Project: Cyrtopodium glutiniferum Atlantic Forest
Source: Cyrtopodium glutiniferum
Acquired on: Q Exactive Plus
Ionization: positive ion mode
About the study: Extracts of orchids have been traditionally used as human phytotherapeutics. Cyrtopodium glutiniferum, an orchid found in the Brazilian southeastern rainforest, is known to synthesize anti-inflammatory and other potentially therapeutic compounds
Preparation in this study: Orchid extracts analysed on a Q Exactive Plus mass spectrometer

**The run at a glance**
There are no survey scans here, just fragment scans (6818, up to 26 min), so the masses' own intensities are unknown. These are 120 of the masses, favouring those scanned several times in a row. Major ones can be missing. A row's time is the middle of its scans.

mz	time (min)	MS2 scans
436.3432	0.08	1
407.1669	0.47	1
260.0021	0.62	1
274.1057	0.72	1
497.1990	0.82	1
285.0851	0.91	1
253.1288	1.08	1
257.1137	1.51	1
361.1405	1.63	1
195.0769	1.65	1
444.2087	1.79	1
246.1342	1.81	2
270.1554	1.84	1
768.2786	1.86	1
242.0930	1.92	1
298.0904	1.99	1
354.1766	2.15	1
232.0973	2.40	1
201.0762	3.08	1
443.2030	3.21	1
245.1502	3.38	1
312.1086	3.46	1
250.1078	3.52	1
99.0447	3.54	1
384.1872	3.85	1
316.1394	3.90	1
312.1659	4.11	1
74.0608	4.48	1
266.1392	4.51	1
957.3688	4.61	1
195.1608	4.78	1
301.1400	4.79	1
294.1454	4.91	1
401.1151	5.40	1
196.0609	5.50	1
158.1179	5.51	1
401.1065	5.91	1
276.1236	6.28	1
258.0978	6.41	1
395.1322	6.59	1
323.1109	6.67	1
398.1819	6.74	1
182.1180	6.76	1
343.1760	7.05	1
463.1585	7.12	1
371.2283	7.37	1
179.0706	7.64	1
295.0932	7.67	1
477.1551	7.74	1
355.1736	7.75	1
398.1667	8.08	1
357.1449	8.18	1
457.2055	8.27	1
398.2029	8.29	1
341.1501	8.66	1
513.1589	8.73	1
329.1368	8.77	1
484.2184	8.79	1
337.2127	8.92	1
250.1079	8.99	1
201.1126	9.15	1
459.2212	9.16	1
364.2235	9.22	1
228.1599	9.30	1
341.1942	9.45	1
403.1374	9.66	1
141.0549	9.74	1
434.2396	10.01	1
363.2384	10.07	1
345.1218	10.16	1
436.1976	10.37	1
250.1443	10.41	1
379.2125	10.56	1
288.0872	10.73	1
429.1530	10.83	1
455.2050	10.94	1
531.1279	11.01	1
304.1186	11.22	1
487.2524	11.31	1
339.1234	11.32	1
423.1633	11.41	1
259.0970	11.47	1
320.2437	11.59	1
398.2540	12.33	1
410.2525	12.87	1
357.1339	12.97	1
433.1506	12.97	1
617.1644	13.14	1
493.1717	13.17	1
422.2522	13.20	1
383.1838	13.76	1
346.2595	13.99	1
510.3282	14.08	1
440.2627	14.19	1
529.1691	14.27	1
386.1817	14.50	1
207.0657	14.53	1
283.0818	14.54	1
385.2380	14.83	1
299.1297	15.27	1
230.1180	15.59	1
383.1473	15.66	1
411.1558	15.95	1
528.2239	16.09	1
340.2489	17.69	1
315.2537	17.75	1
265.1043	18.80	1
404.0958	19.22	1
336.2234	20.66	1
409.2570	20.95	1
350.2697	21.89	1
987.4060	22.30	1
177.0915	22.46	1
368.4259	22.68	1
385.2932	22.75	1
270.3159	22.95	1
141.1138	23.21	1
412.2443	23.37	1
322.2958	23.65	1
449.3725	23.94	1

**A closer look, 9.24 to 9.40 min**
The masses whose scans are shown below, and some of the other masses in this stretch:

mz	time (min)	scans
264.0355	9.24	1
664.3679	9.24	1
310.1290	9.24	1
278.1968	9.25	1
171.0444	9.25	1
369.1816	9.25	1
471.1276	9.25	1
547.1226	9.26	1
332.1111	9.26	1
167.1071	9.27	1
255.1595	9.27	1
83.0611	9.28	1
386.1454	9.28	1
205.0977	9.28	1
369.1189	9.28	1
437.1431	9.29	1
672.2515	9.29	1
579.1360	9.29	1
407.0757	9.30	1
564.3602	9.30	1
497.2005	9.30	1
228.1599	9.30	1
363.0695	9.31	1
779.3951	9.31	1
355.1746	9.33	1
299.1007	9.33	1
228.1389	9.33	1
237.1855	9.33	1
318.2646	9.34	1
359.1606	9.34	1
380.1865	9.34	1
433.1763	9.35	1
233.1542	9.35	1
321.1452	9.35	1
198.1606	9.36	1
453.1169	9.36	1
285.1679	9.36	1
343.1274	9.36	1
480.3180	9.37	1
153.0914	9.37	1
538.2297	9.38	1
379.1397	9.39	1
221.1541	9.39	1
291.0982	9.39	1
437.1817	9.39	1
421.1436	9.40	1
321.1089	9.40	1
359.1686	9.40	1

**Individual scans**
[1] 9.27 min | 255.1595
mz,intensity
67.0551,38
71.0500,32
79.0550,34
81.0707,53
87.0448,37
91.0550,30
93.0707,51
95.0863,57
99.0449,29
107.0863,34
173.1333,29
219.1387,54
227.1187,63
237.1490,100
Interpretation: C14H23O4+; most likely C14H22O4 as [M+H]+. No structure assigned.
Assigned peaks: 237.1490: C14H21O3+ loss of H2O; 219.1387: C14H19O2+ loss of 2 H2O; 173.1333: C13H17+; 107.0863: C8H11+; 99.0449: C5H7O2+; 95.0863: C7H11+; 93.0707: C7H9+; 91.0550: C7H7+; 87.0448: C4H7O2+; 81.0707: C6H9+; 79.0550: C6H7+; 71.0500: C4H7O+; 67.0551: C5H7+

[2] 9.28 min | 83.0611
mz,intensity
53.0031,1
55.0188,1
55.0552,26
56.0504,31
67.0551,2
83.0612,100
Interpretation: Best ion formula, uncertain: C4H7N2+.
Possible structures for C4H6N2 [M+H]+ (probability): 0.09 Fomepizole, Cc1cn[nH]c1; 0.07 4-methylimidazole, Cc1cnc[nH]1; 0.05 1-Methylimidazole, Cn1ccnc1; 0.04 2-Methylimidazole, Cc1ncc[nH]1; 0.75 none of these
Assigned peaks: 83.0612: precursor; 56.0504: C3H6N+ loss of HCN

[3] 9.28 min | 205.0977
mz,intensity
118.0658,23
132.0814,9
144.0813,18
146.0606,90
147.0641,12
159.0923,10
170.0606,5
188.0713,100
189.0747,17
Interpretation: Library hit: Tryptophan; C11H12N2O2; [M+H]+; NC(Cc1c[nH]c2ccccc12)C(=O)O. Ambiguous: O=C(O)CNCc1c[nH]c2ccccc12 fits too. Class: Indoles and derivatives.
Assigned peaks: 188.0713: C11H10NO2+ loss of NH3; 170.0606: C11H8NO+ loss of H2O + NH3; 159.0923: C10H11N2+ loss of CH2O2; 146.0606: C9H8NO+ loss of C2H5NO; 144.0813: C10H10N+ loss of CH3NO2; 132.0814: C9H10N+ loss of C2H3NO2; 118.0658: C8H8N+ loss of C3H5NO2

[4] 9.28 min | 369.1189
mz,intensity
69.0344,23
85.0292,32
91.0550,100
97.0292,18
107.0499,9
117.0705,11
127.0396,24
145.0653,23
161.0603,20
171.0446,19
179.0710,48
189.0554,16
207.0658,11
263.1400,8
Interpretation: Ion formula C17H21O9+; adduct and structure open.
Assigned peaks: 207.0658: C11H11O4+; 189.0554: C11H9O3+; 179.0710: C10H11O3+; 171.0446: C11H7O2+; 161.0603: C10H9O2+; 145.0653: C10H9O+; 127.0396: C6H7O3+; 117.0705: C9H9+; 107.0499: C7H7O+; 97.0292: C5H5O2+; 91.0550: C7H7+; 85.0292: C4H5O2+; 69.0344: C4H5O+

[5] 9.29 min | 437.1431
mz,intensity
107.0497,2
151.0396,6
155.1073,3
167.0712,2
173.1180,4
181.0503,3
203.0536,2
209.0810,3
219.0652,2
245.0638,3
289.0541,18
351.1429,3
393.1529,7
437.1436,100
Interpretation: C19H26NaO10+; most likely C19H26O10 as [M+Na]+. No structure assigned.
Possible structures for C19H26O10 [M+Na]+ (probability): 0.10 CC(CCc1ccc(O)cc1)OC1OC(COC(=O)CC(=O)O)C(O)C(O)C1O (in silico); 0.04 CC(C)c1ccc(CO)c(OC2OC(COC(=O)CC(=O)O)C(O)C(O)C2O)c1; 0.86 none of these
Assigned peaks: 437.1436: precursor; 351.1429: C16H24NaO7+ loss of C3H2O3; 289.0541: C9H14NaO9+; 245.0638: C8H14NaO7+; 209.0810: C11H13O4+; 203.0536: C6H12NaO6+; 181.0503: C9H9O4+; 173.1180: C9H17O3+; 167.0712: C9H11O3+; 155.1073: C9H15O2+; 151.0396: C8H7O3+; 107.0497: C7H7O+

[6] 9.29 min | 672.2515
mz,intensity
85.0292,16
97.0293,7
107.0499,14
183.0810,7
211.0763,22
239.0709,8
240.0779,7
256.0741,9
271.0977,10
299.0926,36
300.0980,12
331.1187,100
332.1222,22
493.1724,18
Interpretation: C30H42NO16+; most likely C30H38O16 as [M+NH4]+. No structure assigned. Class: Organooxygen compounds.
Assigned peaks: 493.1724: C24H29O11+; 331.1187: C18H19O6+; 299.0926: C17H15O5+; 271.0977: C16H15O4+; 239.0709: C15H11O3+; 211.0763: C14H11O2+; 183.0810: C13H11O+; 107.0499: C7H7O+; 97.0293: C5H5O2+; 85.0292: C4H5O2+

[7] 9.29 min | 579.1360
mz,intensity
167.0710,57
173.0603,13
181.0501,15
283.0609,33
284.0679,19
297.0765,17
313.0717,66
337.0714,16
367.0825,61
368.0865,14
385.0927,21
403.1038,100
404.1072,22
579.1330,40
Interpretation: C26H27O15+; most likely C26H26O15 as [M+H]+. No structure assigned. Class: Flavonoids.
Assigned peaks: 579.1330: precursor; 403.1038: C20H19O9+; 367.0825: C20H15O7+; 313.0717: C17H13O6+; 297.0765: C17H13O5+; 283.0609: C16H11O5+; 181.0501: C9H9O4+; 173.0603: C11H9O2+; 167.0710: C9H11O3+

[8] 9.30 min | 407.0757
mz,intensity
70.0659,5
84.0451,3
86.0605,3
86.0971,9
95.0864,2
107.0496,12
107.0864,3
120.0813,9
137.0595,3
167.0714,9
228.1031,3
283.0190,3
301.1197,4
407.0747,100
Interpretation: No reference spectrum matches. No confident formula. Low-mass fragments fit 167.0714 C9H11O3+, 120.0813 C8H10N+, 107.0864 C8H11+, 107.0496 C7H7O+, 95.0864 C7H11+, 86.0971 C5H12N+, 86.0605 C4H8NO+, 84.0451 C4H6NO+, 70.0659 C4H8N+. Possible markers: 120.0813 (phenylalanine immonium), 86.0971 (leucine or isoleucine immonium), 84.0451 (glutamate or glutamine fragment).

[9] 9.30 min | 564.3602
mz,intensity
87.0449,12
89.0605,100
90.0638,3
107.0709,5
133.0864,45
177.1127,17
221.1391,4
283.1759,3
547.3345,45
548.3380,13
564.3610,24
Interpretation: [M+NH4]+, C24H50O13, OCCOCCOCCOCCOCCOCCOCCOCCOCCOCCOCCOCCO, dodecaethylene glycol [level 2]. (Organooxygen compounds).
Assigned peaks: 564.3610: precursor; 547.3345: C24H51O13+ loss of NH3; 221.1391: C10H21O5+ (*CCOCCOCCOCCOCCO); 177.1127: C8H17O4+ (*CCOCCOCCOCCO); 133.0864: C6H13O3+ (*CCOCCOCCO); 89.0605: C4H9O2+ (*CCOCCO); 87.0449: C4H7O2+

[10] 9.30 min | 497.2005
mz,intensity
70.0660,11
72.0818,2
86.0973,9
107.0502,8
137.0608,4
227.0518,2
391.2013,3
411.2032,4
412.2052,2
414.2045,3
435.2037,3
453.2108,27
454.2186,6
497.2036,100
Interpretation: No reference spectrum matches. No confident formula. Low-mass fragments fit 137.0608 C8H9O2+, 107.0502 C7H7O+, 86.0973 C5H12N+, 70.0660 C4H8N+. Possible markers: 86.0973 (leucine or isoleucine immonium), 70.0660 (proline immonium).

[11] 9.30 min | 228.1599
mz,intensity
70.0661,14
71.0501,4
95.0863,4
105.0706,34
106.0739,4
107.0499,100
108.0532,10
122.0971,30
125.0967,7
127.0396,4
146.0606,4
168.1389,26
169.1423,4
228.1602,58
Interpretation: Ion formula C12H22NO3+; adduct and structure open.
Assigned peaks: 228.1602: precursor; 168.1389: C10H18NO+ loss of C2H4O2; 127.0396: C6H7O3+; 125.0967: C8H13O+; 122.0971: C8H12N+; 107.0499: C7H7O+; 105.0706: C8H9+; 95.0863: C7H11+; 71.0501: C4H7O+; 70.0661: C4H8N+

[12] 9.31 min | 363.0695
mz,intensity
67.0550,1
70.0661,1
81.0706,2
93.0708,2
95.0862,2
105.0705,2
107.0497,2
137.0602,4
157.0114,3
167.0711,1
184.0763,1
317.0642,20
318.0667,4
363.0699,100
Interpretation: C15H16NaO9+; most likely C15H16O9 as [M+Na]+. No structure assigned.
Assigned peaks: 363.0699: precursor; 317.0642: C14H14NaO7+ loss of CH2O2; 167.0711: C9H11O3+; 157.0114: C4H6NaO5+; 137.0602: C8H9O2+; 107.0497: C7H7O+; 105.0705: C8H9+; 95.0862: C7H11+; 93.0708: C7H9+; 81.0706: C6H9+; 67.0550: C5H7+

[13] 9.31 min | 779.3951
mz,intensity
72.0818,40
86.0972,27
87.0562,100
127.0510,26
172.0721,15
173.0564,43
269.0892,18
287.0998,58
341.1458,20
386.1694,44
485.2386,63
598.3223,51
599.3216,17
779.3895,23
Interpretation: C35H55N8O12+; most likely C35H54N8O12 as [M+H]+. No structure assigned.
Assigned peaks: 779.3895: precursor; 598.3223: C26H44N7O9+; 485.2386: C20H33N6O8+; 386.1694: C15H24N5O7+; 341.1458: C13H25O10+; 269.0892: C10H13N4O5+; 173.0564: C6H9N2O4+; 172.0721: C6H10N3O3+; 127.0510: C5H7N2O2+; 87.0562: C3H7N2O+; 86.0972: C5H12N+; 72.0818: C4H10N+

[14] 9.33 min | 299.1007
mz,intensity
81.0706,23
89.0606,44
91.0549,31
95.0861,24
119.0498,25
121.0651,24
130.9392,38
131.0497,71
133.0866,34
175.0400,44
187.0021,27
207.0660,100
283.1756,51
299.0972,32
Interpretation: Best ion formula, uncertain: C14H16N2NaO4+. Another ion of the same compound would help confirm this.
Assigned peaks: 207.0660: C11H11O4+ loss of C3H5N2Na; 175.0400: C10H7O3+; 131.0497: C9H7O+; 121.0651: C8H9O+; 119.0498: C8H7O+; 95.0861: C7H11+; 91.0549: C7H7+; 81.0706: C6H9+

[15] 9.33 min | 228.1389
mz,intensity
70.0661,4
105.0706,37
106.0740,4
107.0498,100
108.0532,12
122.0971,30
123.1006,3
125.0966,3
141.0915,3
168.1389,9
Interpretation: C15H18NO+; most likely C15H17NO as [M+H]+. No structure assigned. Class: Phenols.
Possible structures for C15H17NO [M+H]+ (probability): 0.34 4-[(2-phenylethylamino)methyl]phenol, Oc1ccc(CNCCc2ccccc2)cc1; 0.06 2-[(2-phenylethylamino)methyl]phenol, Oc1ccccc1CNCCc1ccccc1; 0.60 none of these
Assigned peaks: 122.0971: C8H12N+; 107.0498: C7H7O+; 105.0706: C8H9+; 70.0661: C4H8N+

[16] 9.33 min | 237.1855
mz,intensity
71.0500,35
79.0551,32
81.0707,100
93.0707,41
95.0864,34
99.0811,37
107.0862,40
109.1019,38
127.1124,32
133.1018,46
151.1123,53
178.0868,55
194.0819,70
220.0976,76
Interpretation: C15H25O2+; most likely C15H24O2 as [M+H]+. No structure assigned.
Assigned peaks: 151.1123: C10H15O+ loss of C5H10O; 133.1018: C10H13+; 127.1124: C8H15O+; 109.1019: C8H13+; 107.0862: C8H11+; 99.0811: C6H11O+; 95.0864: C7H11+; 93.0707: C7H9+; 81.0707: C6H9+; 79.0551: C6H7+; 71.0500: C4H7O+

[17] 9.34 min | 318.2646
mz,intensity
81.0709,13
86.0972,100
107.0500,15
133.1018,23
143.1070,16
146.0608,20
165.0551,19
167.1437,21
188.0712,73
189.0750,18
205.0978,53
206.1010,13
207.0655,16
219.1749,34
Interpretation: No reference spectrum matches. No confident formula. Low-mass fragments fit 143.1070 C8H15O2+, 107.0500 C7H7O+, 86.0972 C5H12N+. Possible markers: 86.0972 (leucine or isoleucine immonium).

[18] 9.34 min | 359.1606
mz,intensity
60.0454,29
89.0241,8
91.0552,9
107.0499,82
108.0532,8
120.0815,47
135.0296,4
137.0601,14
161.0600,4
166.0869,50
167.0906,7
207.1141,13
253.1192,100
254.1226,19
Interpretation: C19H23N2O5+; most likely C19H22N2O5 as [M+H]+. No structure assigned. Class: Carboxylic acids and derivatives.
Assigned peaks: 253.1192: C12H17N2O4+; 207.1141: C11H15N2O2+; 166.0869: C9H12NO2+; 137.0601: C8H9O2+; 120.0815: C8H10N+; 107.0499: C7H7O+; 91.0552: C7H7+; 89.0241: C3H5O3+; 60.0454: C2H6NO+

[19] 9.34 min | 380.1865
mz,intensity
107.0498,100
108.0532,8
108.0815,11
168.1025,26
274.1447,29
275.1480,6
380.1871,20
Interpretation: Ion formula C23H26NO4+; adduct and structure open.
Assigned peaks: 380.1871: precursor; 274.1447: C16H20NO3+; 168.1025: C9H14NO2+; 108.0815: C7H10N+; 107.0498: C7H7O+

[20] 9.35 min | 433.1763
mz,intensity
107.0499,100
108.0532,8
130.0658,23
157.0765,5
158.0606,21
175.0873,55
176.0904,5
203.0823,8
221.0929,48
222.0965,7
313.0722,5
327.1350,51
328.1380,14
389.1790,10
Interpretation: C25H25N2O5+; most likely C25H24N2O5 as [M+H]+. No structure assigned.
Assigned peaks: 327.1350: C18H19N2O4+; 221.0929: C11H13N2O3+; 203.0823: C11H11N2O2+; 175.0873: C10H11N2O+; 158.0606: C10H8NO+; 157.0765: C10H9N2+; 130.0658: C9H8N+; 107.0499: C7H7O+

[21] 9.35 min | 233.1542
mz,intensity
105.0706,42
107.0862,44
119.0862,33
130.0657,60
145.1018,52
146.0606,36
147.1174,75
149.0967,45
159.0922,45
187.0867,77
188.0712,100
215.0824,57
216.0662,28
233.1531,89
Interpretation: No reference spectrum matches. No confident formula. Low-mass fragments fit 159.0922 C10H11N2+, 149.0967 C10H13O+, 147.1174 C11H15+, 145.1018 C11H13+, 119.0862 C9H11+, 107.0862 C8H11+, 105.0706 C8H9+. Possible markers: 159.0922 (tryptophan immonium).

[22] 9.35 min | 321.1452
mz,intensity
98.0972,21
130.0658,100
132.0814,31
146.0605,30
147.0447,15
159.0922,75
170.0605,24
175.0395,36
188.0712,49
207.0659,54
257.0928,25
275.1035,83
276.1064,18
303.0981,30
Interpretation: C16H21N2O5+; most likely C16H20N2O5 as [M+H]+. No structure assigned.
Assigned peaks: 275.1035: C14H15N2O4+ loss of C2H6O; 257.0928: C14H13N2O3+; 207.0659: C11H11O4+; 188.0712: C11H10NO2+; 175.0395: C10H7O3+; 170.0605: C11H8NO+; 159.0922: C10H11N2+; 147.0447: C9H7O2+; 146.0605: C9H8NO+; 132.0814: C9H10N+; 130.0658: C9H8N+; 98.0972: C6H12N+

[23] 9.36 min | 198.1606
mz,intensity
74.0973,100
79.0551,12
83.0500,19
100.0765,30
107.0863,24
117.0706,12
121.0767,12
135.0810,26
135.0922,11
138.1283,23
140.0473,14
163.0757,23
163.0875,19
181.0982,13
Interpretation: Best ion formula, uncertain: C10H20N3O+. Another ion of the same compound would help confirm this.
Assigned peaks: 138.1283: C9H16N+ loss of CH4N2O; 135.0922: C8H11N2+; 121.0767: C7H9N2+; 107.0863: C8H11+ loss of C2H9N3O; 100.0765: C5H10NO+ loss of C5H10N2; 83.0500: C5H7O+; 79.0551: C6H7+; 74.0973: C4H12N+

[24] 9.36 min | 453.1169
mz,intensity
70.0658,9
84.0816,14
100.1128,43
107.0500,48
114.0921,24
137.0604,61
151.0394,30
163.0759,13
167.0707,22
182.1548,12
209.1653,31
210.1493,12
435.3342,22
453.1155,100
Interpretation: Comes out with scan 5, and together they fit one molecule, C19H26O10, as [M+Na]+ there and [M+K]+ here. From this scan alone: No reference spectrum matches. No confident formula. Low-mass fragments fit 151.0394 C8H7O3+, 137.0604 C8H9O2+, 114.0921 C6H12NO+, 107.0500 C7H7O+, 100.1128 C6H14N+, 84.0816 C5H10N+, 70.0658 C4H8N+. Possible markers: 84.0816 (lysine or pipecolate immonium), 70.0658 (proline immonium).

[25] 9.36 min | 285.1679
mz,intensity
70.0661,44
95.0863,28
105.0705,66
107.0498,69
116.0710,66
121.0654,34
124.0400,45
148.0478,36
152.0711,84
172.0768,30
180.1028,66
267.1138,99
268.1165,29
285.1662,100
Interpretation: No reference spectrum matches. No confident formula. Low-mass fragments fit 105.0705 C8H9+, 95.0863 C7H11+.

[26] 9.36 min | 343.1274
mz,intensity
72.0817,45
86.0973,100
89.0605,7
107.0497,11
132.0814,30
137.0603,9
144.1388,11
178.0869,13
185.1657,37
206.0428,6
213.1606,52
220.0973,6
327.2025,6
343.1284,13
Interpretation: C16H20N2NaO5+; most likely C16H20N2O5 as [M+Na]+. No structure assigned. Another ion of the same compound would help confirm this.
Assigned peaks: 343.1284: precursor; 220.0973: C12H14NO3+; 206.0428: C8H9NNaO4+; 178.0869: C10H12NO2+; 137.0603: C8H9O2+; 132.0814: C9H10N+; 107.0497: C7H7O+; 89.0605: C4H9O2+; 86.0973: C5H12N+; 72.0817: C4H10N+

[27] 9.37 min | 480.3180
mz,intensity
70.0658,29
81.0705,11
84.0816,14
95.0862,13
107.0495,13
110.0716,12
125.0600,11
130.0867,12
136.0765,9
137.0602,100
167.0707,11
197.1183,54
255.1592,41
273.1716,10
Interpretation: Ion formula C23H46NO9+; adduct and structure open. This scan alone may not settle the call.
Assigned peaks: 273.1716: C14H25O5+; 197.1183: C11H17O3+; 167.0707: C9H11O3+; 137.0602: C8H9O2+; 125.0600: C7H9O2+; 107.0495: C7H7O+; 95.0862: C7H11+; 81.0705: C6H9+

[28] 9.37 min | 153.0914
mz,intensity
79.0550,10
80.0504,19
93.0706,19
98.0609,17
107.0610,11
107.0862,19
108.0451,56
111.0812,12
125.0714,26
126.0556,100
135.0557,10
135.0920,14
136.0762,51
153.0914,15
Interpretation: C9H13O2+; most likely C9H12O2 as [M+H]+. No structure assigned. Some main peaks are unassigned, so the spectrum may be mixed.

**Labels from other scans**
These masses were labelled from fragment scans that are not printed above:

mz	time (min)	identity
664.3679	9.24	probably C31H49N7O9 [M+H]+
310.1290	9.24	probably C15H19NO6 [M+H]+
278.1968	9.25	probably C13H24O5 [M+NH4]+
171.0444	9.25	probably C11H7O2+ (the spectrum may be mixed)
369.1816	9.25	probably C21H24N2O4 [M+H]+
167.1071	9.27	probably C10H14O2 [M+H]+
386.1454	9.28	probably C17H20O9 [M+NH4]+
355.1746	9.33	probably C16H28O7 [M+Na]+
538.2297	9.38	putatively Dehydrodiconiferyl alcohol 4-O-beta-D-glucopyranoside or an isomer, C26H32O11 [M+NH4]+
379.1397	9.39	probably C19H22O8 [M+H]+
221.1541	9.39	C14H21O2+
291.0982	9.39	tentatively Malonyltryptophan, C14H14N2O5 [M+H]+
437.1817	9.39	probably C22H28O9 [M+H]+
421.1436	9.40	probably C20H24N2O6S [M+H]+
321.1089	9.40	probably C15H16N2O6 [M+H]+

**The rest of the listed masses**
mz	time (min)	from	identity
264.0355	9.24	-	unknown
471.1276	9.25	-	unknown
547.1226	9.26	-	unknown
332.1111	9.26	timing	probably [M+Na]+ of the molecule that gives 310.1290 (C15H19NO6)
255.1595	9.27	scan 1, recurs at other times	probably C14H22O4 [M+H]+ (perhaps background, or a peak's tail)
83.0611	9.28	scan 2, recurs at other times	tentatively C4H7N2+ (perhaps background, or a peak's tail)
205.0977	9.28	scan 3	putatively Tryptophan or an isomer, C11H12N2O2 [M+H]+
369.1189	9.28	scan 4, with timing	probably [M+H]+ of the molecule that gives 386.1454 (C17H20O9)
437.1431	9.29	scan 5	probably C19H26O10 [M+Na]+
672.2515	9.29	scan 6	probably C30H38O16 [M+NH4]+
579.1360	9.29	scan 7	probably C26H26O15 [M+H]+
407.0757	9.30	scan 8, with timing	probably [M+K]+ of the molecule that gives 386.1454 (C17H20O9)
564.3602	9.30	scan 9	putatively dodecaethylene glycol, C24H50O13 [M+NH4]+, usually a lab contaminant
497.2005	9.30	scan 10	unknown
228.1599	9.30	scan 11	C12H22NO3+
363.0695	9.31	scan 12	probably C15H16O9 [M+Na]+
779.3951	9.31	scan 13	probably C35H54N8O12 [M+H]+
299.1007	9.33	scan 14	tentatively C14H16N2NaO4+
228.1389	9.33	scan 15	probably C15H17NO [M+H]+
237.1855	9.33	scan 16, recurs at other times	probably C15H24O2 [M+H]+ (perhaps background, or a peak's tail)
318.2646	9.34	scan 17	unknown
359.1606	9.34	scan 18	probably C19H22N2O5 [M+H]+
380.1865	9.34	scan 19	C23H26NO4+
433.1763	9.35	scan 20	probably C25H24N2O5 [M+H]+
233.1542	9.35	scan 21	unknown
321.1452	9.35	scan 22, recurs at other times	probably C16H20N2O5 [M+H]+ (perhaps background, or a peak's tail)
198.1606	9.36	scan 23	tentatively C10H20N3O+
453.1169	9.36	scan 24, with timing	probably [M+K]+ of the molecule that gives 437.1431 (C19H26O10)
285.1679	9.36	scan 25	unknown
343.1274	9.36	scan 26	probably C16H20N2O5 [M+Na]+
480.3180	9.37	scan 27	probably C23H46NO9+
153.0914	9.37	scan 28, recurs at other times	probably C9H12O2 [M+H]+ (the spectrum may be mixed) (perhaps background, or a peak's tail)
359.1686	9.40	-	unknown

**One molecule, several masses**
- At 9.24 min, 2 masses probably come from one molecule, C15H19NO6: 310.1290 [M+H]+ and 332.1111 [M+Na]+.
- At 9.28 min, 3 masses probably come from one molecule, C17H20O9: 386.1454 [M+NH4]+, 369.1189 [M+H]+ and 407.0757 [M+K]+.
- At 9.29 min, 2 masses probably come from one molecule, C19H26O10: 437.1431 [M+Na]+ and 453.1169 [M+K]+.